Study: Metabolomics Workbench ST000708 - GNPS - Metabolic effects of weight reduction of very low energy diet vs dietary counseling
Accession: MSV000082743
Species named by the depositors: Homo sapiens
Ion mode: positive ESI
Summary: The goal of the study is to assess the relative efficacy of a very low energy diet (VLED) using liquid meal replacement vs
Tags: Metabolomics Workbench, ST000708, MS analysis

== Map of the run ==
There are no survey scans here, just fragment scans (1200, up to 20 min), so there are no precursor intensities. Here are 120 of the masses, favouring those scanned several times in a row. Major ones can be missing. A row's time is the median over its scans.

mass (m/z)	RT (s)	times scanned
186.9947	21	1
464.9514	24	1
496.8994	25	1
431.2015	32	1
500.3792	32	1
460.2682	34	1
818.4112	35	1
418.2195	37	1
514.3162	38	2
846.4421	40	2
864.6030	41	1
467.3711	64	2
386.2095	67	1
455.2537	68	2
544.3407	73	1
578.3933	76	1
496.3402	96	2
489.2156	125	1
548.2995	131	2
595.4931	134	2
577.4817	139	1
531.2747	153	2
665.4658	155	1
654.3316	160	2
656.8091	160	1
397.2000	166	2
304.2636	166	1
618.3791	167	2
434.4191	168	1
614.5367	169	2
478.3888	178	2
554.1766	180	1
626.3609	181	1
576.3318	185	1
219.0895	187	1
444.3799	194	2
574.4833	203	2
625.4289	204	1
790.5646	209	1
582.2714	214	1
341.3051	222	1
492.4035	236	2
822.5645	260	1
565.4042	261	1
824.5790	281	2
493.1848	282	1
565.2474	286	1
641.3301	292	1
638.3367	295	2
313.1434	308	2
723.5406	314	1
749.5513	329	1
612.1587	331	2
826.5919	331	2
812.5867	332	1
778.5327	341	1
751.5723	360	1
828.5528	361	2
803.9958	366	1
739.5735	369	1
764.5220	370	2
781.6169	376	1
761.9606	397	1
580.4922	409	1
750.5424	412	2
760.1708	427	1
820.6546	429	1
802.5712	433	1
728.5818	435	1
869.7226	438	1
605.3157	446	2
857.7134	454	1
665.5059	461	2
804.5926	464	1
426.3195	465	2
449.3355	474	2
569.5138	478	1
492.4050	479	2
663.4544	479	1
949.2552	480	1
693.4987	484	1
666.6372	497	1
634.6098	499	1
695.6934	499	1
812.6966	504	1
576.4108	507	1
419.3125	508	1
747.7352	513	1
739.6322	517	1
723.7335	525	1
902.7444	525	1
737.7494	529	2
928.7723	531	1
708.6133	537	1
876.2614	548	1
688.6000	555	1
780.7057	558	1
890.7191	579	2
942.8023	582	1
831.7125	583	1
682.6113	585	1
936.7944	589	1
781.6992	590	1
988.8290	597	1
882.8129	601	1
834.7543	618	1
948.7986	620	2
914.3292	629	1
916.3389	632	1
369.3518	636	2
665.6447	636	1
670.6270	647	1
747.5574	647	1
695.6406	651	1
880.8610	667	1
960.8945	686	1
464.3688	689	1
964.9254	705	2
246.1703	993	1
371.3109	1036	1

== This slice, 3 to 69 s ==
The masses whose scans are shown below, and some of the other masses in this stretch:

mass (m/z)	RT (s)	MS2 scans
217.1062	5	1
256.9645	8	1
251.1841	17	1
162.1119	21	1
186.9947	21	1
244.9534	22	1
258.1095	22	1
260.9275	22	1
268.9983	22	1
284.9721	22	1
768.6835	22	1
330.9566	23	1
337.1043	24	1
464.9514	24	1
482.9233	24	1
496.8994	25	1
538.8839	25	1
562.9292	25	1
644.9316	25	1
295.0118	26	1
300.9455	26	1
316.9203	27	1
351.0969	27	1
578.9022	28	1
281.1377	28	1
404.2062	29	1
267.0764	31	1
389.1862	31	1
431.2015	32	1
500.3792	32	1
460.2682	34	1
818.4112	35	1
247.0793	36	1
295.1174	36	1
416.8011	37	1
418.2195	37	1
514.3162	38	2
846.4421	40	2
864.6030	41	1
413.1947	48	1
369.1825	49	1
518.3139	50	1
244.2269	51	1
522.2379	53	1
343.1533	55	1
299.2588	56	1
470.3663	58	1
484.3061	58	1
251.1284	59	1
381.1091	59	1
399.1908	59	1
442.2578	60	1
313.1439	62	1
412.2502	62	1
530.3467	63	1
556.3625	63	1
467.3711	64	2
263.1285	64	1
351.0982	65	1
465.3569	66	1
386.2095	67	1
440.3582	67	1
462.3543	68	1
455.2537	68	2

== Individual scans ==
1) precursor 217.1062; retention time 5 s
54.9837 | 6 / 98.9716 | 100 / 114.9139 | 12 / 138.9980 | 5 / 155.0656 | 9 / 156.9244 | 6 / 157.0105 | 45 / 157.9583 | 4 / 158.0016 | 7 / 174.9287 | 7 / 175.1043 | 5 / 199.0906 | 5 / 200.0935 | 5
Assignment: Best ion formula, uncertain: C10H17O5+. This spectrum alone may not be enough to confirm it. Some main peaks are unassigned, so the spectrum may be mixed.

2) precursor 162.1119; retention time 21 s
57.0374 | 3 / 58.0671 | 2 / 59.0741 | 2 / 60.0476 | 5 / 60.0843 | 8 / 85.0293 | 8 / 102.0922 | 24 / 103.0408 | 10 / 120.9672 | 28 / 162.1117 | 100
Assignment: The ion is C7H16NO3+.

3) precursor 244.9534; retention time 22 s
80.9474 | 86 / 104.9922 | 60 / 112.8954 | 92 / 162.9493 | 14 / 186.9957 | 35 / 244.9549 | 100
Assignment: Likely inorganic or metal-containing ion. (p = 0.80)

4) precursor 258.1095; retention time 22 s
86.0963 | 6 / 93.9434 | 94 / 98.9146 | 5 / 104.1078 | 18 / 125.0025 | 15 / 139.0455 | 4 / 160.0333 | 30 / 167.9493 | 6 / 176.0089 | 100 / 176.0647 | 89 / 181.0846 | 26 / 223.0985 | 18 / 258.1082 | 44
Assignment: The ion is C8H21NO6P+. Some main peaks are unassigned, so the spectrum may be mixed.

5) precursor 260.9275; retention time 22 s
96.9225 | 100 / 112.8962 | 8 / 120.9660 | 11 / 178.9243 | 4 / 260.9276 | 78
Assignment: Likely inorganic or metal-containing ion. (p = 0.80)

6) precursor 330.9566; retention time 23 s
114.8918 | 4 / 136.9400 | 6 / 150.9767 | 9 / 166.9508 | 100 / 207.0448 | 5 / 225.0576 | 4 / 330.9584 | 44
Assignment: Likely inorganic or metal-containing ion. (p = 0.80)

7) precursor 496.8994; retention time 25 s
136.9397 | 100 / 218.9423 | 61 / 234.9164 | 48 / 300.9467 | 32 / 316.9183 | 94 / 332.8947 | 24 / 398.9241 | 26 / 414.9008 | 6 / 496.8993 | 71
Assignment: Likely inorganic or metal-containing ion. (p = 0.80)

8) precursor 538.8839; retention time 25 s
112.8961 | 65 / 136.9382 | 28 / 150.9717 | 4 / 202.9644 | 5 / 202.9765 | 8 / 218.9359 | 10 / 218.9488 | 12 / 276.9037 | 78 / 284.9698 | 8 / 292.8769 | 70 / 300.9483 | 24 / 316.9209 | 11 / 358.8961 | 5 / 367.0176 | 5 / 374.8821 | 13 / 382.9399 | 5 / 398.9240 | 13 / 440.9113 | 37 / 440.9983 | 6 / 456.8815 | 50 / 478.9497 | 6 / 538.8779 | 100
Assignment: Likely inorganic or metal-containing ion. (p = 0.80)

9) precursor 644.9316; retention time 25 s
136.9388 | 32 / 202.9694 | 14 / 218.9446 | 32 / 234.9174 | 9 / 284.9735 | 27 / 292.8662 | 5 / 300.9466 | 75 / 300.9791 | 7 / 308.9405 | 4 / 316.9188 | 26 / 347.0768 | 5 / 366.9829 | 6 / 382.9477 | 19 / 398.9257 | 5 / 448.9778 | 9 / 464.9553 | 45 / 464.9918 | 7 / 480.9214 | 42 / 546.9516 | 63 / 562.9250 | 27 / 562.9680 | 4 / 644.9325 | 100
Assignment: Likely inorganic or metal-containing ion. (p = 0.80)

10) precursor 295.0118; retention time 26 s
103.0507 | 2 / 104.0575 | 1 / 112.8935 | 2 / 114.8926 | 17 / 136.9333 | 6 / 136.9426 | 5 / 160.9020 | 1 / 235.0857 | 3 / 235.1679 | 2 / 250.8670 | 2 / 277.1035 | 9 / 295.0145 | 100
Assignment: Likely inorganic or metal-containing ion. (p = 0.80)

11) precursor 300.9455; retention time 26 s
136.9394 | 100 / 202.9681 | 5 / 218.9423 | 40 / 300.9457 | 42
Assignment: Likely inorganic or metal-containing ion. (p = 0.80)

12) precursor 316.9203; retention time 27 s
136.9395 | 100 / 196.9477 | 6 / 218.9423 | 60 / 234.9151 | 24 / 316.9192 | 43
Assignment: Reads as salt cluster ion (C4H9O8PNaK2+). (p = 0.97)

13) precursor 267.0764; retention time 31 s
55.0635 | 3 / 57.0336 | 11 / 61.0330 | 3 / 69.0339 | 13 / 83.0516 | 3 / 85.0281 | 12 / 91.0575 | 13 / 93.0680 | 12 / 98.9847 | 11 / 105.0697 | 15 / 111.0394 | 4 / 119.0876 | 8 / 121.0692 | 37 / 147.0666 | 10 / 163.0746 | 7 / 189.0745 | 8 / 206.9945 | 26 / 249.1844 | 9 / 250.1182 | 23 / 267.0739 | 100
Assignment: Low-mass fragments fit 105.0697 C8H9+, 85.0281 C4H5O2+, 69.0339 C4H5O+, 57.0336 C3H5O+.

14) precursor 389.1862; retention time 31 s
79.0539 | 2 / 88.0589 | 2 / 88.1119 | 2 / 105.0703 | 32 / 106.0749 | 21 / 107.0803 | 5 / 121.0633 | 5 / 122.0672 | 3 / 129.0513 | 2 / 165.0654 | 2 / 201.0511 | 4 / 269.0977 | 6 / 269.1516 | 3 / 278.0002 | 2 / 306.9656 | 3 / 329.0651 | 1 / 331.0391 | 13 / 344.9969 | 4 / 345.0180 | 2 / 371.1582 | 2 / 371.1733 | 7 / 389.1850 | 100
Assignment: Best ion formula, uncertain: C22H27O6+. The selected precursor is its M+2 isotope peak.

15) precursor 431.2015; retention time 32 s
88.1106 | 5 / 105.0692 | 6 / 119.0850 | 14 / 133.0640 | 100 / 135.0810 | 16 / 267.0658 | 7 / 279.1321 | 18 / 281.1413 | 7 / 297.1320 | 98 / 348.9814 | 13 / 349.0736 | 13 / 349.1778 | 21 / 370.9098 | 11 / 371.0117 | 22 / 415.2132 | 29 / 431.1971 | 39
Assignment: Low-mass fragments fit 135.0810 C9H11O+, 119.0850 C9H11+, 105.0692 C8H9+. Tentative formulas, best first: C19H31N2O9+, score 0.09.

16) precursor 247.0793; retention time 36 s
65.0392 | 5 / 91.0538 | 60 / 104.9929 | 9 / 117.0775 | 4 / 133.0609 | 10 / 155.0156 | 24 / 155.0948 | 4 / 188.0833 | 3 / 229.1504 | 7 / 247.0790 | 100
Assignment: Best ion formula, uncertain: C14H15O2S+. (p = 0.77). Likely class: Benzene and substituted derivatives.
Ranked candidates for C14H14O2S [M+H]+:
  1-methyl-4-(4-methylphenyl)sulfonylbenzene, Cc1ccc(S(=O)(=O)c2ccc(C)cc2)cc1 38%
  other 62%
Fragment ions:
  m/z 65.0392 C5H5+ (C9H10O2S lost)
  m/z 91.0538 C7H7+ (C7H8O2S lost)
  m/z 155.0156 C7H7O2S+ (C7H8 lost)
  m/z 247.0790 C14H15O2S+ precursor

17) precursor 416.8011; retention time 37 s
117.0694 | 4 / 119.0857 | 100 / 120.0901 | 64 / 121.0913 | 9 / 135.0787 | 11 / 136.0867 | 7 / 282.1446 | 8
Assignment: Low-mass fragments fit 136.0867 C7H10N3+, 119.0857 C9H11+.

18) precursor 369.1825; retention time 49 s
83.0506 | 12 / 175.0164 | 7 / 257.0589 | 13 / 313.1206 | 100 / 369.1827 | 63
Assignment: Best ion formula, uncertain: C21H25N2O4+. This scan alone may not settle the call.

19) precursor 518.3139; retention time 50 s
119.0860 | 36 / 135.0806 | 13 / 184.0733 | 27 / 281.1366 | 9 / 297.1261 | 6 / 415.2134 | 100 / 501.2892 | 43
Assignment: Mass differences fit NH3 to 501.2892. Low-mass fragments fit 135.0806 C9H11O+, 119.0860 C9H11+.

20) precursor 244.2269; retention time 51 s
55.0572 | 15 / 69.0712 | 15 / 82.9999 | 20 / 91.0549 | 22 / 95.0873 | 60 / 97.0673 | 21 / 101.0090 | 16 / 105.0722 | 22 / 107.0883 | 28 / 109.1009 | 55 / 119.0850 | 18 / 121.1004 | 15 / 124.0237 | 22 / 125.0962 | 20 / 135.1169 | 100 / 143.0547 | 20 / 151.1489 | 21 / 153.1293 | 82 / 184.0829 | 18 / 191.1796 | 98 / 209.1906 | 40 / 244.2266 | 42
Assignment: Mass differences fit H2O + NH3 to 209.1906.

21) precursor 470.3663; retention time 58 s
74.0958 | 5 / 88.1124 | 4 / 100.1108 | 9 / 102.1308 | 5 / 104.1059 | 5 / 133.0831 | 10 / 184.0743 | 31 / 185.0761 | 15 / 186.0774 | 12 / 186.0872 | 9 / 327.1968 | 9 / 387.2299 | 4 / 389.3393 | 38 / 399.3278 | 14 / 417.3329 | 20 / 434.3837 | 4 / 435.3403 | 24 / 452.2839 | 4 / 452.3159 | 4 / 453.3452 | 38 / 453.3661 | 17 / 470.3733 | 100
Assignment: Low-mass fragments fit 88.1124 C5H14N+, 74.0958 C4H12N+.

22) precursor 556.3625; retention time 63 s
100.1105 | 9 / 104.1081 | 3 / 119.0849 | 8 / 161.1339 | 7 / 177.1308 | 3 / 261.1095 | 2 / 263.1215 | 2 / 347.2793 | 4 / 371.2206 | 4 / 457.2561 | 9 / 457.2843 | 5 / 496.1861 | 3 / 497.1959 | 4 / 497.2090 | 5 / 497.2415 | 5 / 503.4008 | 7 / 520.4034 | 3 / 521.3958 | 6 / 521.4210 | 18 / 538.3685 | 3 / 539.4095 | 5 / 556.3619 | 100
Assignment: Best ion formula, uncertain: C33H50NO6+. This spectrum alone may not be enough to confirm it.

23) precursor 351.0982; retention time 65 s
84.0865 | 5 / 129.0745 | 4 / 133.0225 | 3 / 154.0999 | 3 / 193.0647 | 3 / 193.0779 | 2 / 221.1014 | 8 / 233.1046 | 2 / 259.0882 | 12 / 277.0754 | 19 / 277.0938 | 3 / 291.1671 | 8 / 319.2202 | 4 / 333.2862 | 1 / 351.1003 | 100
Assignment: Best ion formula, uncertain: C19H20KO4+. This ion alone may not settle the call.

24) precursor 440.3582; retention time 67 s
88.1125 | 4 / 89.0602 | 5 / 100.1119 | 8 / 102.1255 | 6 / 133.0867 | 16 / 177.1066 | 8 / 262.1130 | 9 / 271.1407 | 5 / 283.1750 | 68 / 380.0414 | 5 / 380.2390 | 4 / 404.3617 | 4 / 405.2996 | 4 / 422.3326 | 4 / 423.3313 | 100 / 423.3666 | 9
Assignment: Mass differences fit NH3 to 423.3313. Low-mass fragments fit 133.0867 C6H13O3+, 100.1119 C6H14N+.

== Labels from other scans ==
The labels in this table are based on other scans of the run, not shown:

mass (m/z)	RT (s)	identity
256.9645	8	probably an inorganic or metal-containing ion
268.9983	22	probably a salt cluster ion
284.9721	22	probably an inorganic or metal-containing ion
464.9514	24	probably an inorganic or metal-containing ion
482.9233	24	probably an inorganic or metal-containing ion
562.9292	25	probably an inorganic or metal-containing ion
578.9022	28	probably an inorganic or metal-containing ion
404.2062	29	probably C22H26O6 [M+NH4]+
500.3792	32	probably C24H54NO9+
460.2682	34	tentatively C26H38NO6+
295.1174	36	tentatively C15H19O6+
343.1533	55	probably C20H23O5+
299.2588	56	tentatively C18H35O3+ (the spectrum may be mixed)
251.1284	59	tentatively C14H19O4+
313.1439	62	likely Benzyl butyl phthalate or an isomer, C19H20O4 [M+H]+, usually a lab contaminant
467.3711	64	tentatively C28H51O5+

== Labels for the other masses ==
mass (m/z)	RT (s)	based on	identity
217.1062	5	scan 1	tentatively C10H17O5+ (the spectrum may be mixed)
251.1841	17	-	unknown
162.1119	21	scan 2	probably C7H16NO3+
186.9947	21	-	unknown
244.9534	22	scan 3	probably an inorganic or metal-containing ion
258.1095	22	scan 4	probably C8H21NO6P+ (the spectrum may be mixed)
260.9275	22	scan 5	probably an inorganic or metal-containing ion
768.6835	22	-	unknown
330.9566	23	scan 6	probably an inorganic or metal-containing ion
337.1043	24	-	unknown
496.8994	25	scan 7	probably an inorganic or metal-containing ion
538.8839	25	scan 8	probably an inorganic or metal-containing ion
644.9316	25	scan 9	probably an inorganic or metal-containing ion
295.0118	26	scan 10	probably an inorganic or metal-containing ion
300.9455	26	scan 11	probably an inorganic or metal-containing ion
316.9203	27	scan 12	probably a salt cluster ion
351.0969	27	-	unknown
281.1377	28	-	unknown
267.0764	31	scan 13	unknown
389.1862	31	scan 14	perhaps an isotope peak of C22H27O6+
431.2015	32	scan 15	unknown
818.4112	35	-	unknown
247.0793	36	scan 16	tentatively C14H15O2S+
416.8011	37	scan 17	unknown
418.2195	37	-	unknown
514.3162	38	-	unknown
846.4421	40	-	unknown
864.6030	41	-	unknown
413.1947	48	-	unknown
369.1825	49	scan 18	tentatively C21H25N2O4+
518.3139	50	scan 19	unknown
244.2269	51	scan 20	unknown
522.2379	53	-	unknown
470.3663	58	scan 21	unknown
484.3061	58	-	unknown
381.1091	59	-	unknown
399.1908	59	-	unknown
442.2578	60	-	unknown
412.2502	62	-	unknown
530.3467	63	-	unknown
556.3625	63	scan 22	tentatively C33H50NO6+
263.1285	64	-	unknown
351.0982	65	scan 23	tentatively C19H20KO4+
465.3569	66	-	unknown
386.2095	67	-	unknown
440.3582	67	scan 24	unknown
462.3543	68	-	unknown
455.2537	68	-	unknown